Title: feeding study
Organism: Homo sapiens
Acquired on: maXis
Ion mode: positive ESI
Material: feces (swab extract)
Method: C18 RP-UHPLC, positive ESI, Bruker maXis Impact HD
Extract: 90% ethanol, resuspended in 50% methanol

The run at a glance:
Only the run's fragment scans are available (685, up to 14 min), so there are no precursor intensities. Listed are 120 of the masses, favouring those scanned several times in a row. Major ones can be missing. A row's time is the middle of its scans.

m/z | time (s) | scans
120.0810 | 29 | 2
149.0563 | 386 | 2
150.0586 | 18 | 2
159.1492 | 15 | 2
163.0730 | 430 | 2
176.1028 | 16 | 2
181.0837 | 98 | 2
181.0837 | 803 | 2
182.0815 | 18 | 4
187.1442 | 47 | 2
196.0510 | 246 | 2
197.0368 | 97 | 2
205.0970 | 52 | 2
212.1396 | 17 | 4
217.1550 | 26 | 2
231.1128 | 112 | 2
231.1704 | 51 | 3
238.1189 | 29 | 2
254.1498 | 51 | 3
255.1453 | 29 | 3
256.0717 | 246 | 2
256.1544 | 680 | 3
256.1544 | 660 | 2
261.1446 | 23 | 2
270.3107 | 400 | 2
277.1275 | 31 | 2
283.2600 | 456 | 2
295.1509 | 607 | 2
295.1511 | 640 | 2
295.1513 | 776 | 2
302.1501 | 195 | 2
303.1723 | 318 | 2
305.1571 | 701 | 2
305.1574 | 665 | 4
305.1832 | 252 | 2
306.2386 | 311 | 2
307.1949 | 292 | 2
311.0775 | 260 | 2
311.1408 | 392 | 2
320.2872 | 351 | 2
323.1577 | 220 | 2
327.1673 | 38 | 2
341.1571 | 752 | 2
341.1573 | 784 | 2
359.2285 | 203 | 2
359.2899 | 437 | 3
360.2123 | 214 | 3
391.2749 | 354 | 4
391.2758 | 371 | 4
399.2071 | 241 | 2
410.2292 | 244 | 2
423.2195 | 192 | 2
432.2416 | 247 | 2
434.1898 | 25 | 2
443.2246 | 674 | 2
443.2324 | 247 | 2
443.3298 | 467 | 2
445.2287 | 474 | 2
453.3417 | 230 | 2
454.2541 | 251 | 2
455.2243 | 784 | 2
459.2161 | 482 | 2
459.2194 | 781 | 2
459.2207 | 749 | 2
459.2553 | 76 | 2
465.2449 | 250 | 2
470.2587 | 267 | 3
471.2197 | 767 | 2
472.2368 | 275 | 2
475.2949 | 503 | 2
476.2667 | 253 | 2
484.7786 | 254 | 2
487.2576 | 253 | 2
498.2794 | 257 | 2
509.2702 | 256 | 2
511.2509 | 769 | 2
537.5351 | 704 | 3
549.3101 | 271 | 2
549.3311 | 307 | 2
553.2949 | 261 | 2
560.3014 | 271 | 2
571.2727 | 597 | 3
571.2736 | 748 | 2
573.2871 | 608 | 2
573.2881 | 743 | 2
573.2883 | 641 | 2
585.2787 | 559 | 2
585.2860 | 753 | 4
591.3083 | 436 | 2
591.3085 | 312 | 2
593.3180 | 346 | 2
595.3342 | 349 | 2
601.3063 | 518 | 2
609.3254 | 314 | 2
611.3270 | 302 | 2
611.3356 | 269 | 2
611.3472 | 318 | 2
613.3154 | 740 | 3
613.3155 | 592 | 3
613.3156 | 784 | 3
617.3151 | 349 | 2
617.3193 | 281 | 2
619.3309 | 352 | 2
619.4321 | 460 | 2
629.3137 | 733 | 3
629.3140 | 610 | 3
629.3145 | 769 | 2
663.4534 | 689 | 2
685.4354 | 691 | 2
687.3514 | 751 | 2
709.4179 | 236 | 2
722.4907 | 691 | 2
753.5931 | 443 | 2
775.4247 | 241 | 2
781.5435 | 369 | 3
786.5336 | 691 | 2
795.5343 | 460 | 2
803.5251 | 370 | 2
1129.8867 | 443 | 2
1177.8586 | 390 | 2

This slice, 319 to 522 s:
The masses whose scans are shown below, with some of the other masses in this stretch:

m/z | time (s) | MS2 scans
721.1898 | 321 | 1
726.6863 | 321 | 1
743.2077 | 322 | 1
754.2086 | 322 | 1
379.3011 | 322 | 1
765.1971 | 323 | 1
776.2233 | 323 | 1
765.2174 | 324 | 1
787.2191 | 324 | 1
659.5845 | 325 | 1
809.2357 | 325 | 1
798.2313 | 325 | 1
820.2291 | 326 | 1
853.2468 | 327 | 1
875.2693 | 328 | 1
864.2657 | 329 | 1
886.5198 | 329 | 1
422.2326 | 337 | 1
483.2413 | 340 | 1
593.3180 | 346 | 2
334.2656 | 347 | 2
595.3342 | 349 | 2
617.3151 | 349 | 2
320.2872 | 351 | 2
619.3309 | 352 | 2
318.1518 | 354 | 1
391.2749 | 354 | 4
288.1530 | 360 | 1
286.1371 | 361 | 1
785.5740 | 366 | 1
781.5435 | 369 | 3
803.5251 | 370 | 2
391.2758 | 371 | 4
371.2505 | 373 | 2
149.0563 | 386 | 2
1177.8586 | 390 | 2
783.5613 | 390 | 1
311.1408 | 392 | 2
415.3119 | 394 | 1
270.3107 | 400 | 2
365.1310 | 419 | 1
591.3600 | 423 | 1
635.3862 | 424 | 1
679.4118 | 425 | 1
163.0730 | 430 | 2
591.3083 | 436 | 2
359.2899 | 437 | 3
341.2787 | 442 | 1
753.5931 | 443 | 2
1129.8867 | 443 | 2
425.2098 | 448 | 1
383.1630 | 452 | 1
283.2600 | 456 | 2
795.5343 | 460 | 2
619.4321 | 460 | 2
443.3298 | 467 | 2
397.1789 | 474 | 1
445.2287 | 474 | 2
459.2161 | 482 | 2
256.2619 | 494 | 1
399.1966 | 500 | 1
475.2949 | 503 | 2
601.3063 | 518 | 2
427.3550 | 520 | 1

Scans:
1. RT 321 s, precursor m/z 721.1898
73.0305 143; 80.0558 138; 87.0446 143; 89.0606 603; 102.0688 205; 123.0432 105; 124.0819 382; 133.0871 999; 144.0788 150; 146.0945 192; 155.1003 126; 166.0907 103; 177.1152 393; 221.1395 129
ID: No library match. No confident formula. Small ions: 89.0606 C4H9O2+, 87.0446 C4H7O2+. Often a marker: 89.0606 (polyethylene glycol unit); isomers are possible.

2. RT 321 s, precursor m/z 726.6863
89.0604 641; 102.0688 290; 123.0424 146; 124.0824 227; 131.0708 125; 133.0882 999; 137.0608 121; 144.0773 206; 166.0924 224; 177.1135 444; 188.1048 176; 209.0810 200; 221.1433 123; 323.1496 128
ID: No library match. No confident formula. Small ions: 89.0604 C4H9O2+. Often a marker: 89.0604 (polyethylene glycol unit); isomers are possible.

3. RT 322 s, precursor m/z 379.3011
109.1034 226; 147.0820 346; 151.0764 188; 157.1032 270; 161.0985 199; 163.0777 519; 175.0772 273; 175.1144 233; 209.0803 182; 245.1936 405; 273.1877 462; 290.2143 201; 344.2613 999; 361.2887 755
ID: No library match. No confident formula. Mass differences fit H2O to 361.2887, H2O + NH3 to 344.2613.

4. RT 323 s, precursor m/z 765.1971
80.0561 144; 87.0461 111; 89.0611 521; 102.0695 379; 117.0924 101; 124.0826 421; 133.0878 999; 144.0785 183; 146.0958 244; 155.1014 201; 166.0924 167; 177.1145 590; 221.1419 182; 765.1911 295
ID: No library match. No confident formula. Small ions: 117.0924 C6H13O2+, 89.0611 C4H9O2+. Often a marker: 89.0611 (polyethylene glycol unit); isomers are possible.

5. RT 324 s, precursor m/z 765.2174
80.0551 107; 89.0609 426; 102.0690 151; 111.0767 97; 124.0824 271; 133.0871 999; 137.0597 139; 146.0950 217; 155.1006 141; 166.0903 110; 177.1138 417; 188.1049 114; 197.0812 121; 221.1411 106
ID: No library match. No confident formula. Small ions: 89.0609 C4H9O2+. Often a marker: 89.0609 (polyethylene glycol unit); isomers are possible.

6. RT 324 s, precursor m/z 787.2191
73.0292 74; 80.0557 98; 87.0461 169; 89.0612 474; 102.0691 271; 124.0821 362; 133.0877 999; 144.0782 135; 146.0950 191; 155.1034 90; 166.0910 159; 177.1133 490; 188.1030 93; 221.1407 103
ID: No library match. No confident formula. Small ions: 89.0612 C4H9O2+, 73.0292 C3H5O2+. Often a marker: 89.0612 (polyethylene glycol unit); isomers are possible.

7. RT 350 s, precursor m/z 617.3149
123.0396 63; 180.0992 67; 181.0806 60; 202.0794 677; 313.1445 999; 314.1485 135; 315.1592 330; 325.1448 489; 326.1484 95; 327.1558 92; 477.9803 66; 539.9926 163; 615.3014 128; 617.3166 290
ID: Best ion formula, uncertain: C33H44N4NaO6+. The selected precursor is its M+2 isotope peak. Estimated probability 0.57.

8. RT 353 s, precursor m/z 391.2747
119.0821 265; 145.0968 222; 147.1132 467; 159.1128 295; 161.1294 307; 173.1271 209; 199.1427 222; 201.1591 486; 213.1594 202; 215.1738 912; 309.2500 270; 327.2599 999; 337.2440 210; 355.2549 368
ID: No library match. Ranked ion formulas (unconfirmed): C18H39N4O3S+ 0.09. Mass differences fit 2 H2O to 355.2549, 3 H2O to 337.2440, CH2O2 + H2O to 327.2599.

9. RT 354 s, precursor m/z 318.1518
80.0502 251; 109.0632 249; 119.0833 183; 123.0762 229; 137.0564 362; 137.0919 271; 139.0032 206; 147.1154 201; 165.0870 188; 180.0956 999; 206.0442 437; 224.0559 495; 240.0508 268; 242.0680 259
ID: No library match. No confident formula. Small ions: 80.0502 C5H6N+.

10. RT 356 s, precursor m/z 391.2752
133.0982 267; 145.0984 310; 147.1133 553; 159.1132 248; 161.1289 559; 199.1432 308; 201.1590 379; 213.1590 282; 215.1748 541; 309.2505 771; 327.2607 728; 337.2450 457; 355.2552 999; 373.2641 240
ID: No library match. No confident formula. Mass differences fit H2O to 373.2641, 2 H2O to 355.2552, 3 H2O to 337.2450, CH2O2 + H2O to 327.2607.

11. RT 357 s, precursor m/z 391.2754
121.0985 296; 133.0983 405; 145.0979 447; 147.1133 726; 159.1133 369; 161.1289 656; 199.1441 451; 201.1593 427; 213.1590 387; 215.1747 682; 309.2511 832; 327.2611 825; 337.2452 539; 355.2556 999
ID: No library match. No confident formula. Mass differences fit 2 H2O to 355.2556, 3 H2O to 337.2452, CH2O2 + H2O to 327.2611.

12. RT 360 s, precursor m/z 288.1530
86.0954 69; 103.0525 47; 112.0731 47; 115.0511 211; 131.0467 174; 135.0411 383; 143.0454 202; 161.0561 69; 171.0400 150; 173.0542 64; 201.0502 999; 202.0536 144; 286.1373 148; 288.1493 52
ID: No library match. No confident formula. Small ions: 173.0542 C6H9N2O4+, 86.0954 C5H12N+.

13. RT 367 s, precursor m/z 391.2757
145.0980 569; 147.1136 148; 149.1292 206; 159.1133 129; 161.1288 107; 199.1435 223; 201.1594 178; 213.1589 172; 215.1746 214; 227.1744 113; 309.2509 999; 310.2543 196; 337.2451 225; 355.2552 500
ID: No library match. No confident formula. Mass differences fit 2 H2O to 355.2552, 3 H2O to 337.2451.

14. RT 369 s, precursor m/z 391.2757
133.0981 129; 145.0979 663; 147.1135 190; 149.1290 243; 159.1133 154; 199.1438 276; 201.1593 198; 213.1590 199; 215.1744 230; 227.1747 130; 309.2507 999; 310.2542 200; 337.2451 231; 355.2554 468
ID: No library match. No confident formula. Mass differences fit 2 H2O to 355.2554, 3 H2O to 337.2451.

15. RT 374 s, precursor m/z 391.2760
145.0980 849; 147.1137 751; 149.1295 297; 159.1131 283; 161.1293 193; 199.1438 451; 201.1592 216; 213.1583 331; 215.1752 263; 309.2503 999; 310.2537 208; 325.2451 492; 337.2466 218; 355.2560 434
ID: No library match. No confident formula. Mass differences fit 2 H2O to 355.2560, 3 H2O to 337.2466.

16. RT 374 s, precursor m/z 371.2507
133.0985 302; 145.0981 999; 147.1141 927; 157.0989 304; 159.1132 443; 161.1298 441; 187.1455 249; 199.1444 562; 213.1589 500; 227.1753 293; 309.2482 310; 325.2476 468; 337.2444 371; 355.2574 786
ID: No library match. No confident formula. Mass differences fit CH2O2 to 325.2476.

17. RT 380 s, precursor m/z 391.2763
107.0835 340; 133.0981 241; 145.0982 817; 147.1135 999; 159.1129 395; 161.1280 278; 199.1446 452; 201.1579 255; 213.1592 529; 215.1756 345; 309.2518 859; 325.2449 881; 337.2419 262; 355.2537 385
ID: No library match. No confident formula. Mass differences fit 2 H2O to 355.2537, 3 H2O to 337.2419.

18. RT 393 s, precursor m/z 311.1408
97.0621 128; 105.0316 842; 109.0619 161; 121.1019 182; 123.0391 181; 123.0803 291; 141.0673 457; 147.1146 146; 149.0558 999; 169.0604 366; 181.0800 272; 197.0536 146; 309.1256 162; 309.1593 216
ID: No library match. No confident formula. Small ions: 121.1019 C9H13+.

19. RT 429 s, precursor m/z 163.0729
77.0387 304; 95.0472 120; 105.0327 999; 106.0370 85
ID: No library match. No confident formula.

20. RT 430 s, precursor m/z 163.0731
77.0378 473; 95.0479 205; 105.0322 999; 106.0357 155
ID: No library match. No confident formula.

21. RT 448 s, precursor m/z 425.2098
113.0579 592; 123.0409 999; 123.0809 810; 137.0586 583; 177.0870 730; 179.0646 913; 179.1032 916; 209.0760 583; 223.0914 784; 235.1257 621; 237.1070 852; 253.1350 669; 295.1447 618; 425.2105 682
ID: Best ion formula, uncertain: C20H34NaO8+. A better scan would help confirm this.

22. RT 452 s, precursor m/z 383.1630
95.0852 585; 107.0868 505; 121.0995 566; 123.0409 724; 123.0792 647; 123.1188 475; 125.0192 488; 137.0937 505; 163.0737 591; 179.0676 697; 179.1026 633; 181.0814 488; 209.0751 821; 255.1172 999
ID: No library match. Ranked ion formulas (unconfirmed): C18H27N2O5S+ 0.09. Small ions: 107.0868 C8H11+.

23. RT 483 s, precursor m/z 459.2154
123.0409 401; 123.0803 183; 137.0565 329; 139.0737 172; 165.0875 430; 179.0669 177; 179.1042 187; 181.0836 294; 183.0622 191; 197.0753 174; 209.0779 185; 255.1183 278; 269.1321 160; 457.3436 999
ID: Best ion formula, uncertain: C20H36NaO10+. This ion alone may not settle the call. Estimated probability 0.54.
Peak assignments:
m/z 165.0875 C8H14NaO2+
m/z 179.0669 C8H12NaO3+
m/z 179.1042 C9H16NaO2+
m/z 183.0622 C7H12NaO4+
m/z 255.1183 C11H20NaO5+

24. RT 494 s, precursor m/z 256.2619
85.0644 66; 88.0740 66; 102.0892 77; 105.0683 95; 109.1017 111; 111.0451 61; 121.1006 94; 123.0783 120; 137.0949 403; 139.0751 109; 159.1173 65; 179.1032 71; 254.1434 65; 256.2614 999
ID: Composition C16H34NO+; not identified further. A better scan would help confirm this.

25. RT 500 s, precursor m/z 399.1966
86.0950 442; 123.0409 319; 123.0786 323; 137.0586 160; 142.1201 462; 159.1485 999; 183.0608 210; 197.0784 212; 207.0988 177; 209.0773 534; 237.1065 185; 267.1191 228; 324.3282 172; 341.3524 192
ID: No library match. No confident formula. Small ions: 86.0950 C5H12N+. Often a marker: 86.0950 (leucine or isoleucine immonium); isomers are possible.

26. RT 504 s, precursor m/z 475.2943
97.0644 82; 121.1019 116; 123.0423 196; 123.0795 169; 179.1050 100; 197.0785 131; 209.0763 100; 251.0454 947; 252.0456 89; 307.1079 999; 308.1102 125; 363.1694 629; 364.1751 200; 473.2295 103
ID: C28H44O4P+; most likely C28H43O4P as [M+H]+. No structure assigned. Estimated probability 0.87.
Peak assignments:
m/z 97.0644 C6H9O+
m/z 121.1019 C9H13+
m/z 251.0454 C12H12O4P+
m/z 307.1079 C16H20O4P+ (C12H24 lost)
m/z 363.1694 C20H28O4P+ (C8H16 lost)
Ranked candidates for C28H43O4P [M+H]+:
44% bis(2,4-ditert-butylphenyl) hydrogen phosphate, CC(C)(C)c1ccc(OP(=O)(O)Oc2ccc(C(C)(C)C)cc2C(C)(C)C)c(C(C)(C)C)c1
7% bis(2,6-ditert-butylphenyl) hydrogen phosphate, CC(C)(C)c1cccc(C(C)(C)C)c1OP(=O)(O)Oc1c(C(C)(C)C)cccc1C(C)(C)C
4% bis(4-tert-butylphenyl) 2-ethylhexyl phosphate, CCCCC(CC)COP(=O)(Oc1ccc(C(C)(C)C)cc1)Oc1ccc(C(C)(C)C)cc1
3% CC(C)(C)CC(C)(C)c1ccc(OP(=O)(O)Oc2ccc(C(C)(C)CC(C)(C)C)cc2)cc1
42% other

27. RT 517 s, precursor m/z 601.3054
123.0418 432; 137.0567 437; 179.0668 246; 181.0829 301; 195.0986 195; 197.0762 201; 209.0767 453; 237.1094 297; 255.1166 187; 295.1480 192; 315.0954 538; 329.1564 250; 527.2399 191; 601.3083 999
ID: Best ion formula, uncertain: C28H51NaO10P+. A better scan would help confirm this. Estimated probability 0.72.
Peak assignments:
m/z 179.0668 C8H12NaO3+
m/z 195.0986 C9H16NaO3+
m/z 237.1094 C11H18NaO4+
m/z 527.2399 C24H41NaO9P+ (C4H10O lost)
m/z 601.3083 C28H51NaO10P+ (precursor)

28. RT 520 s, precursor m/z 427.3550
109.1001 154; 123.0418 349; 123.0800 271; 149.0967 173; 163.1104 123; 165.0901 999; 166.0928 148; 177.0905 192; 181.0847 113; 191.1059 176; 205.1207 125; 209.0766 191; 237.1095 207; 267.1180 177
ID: Best ion formula, uncertain: C29H47O2+. Estimated probability 0.89.
Peak assignments:
m/z 109.1001 C8H13+
m/z 149.0967 C10H13O+
m/z 163.1104 C11H15O+
m/z 165.0901 C10H13O2+
m/z 177.0905 C11H13O2+
m/z 191.1059 C12H15O2+
m/z 205.1207 C13H17O2+

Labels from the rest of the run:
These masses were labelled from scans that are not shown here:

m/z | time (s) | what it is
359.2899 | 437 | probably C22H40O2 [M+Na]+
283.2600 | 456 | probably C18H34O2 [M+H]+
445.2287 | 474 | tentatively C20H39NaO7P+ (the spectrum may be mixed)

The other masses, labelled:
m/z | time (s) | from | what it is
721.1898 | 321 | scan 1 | no label
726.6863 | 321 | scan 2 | no label
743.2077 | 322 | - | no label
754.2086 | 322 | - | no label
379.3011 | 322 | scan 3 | no label
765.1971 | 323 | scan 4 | no label
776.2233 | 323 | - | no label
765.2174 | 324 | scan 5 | no label
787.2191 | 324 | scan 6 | no label
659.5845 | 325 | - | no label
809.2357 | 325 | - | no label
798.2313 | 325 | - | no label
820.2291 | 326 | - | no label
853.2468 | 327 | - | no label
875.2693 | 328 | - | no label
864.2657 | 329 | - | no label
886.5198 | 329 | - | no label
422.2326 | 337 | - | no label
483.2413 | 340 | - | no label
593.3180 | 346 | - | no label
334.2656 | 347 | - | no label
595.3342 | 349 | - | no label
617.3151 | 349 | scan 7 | perhaps an isotope peak of C33H44N4NaO6+
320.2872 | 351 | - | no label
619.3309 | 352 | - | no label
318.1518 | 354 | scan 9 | no label
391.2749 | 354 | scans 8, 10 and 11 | no label
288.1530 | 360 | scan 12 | no label
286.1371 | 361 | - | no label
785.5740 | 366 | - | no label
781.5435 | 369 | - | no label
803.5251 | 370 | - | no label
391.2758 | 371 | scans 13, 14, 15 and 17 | no label
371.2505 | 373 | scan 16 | no label
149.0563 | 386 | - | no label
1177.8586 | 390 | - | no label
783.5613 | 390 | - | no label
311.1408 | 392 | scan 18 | no label
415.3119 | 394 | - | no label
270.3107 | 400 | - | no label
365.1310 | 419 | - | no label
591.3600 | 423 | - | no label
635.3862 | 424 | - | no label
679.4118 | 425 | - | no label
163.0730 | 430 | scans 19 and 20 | no label
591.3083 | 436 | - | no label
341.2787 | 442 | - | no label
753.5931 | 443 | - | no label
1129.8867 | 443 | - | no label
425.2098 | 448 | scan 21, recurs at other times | tentatively C20H34NaO8+ (perhaps background, or a peak's tail)
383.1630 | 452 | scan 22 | no label
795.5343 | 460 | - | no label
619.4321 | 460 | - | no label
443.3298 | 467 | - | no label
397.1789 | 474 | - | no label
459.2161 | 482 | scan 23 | tentatively C20H36NaO10+
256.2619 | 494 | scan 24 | probably C16H34NO+
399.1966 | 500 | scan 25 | no label
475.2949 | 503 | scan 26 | probably C28H43O4P [M+H]+
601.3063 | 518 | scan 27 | tentatively C28H51NaO10P+
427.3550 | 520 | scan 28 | tentatively C29H47O2+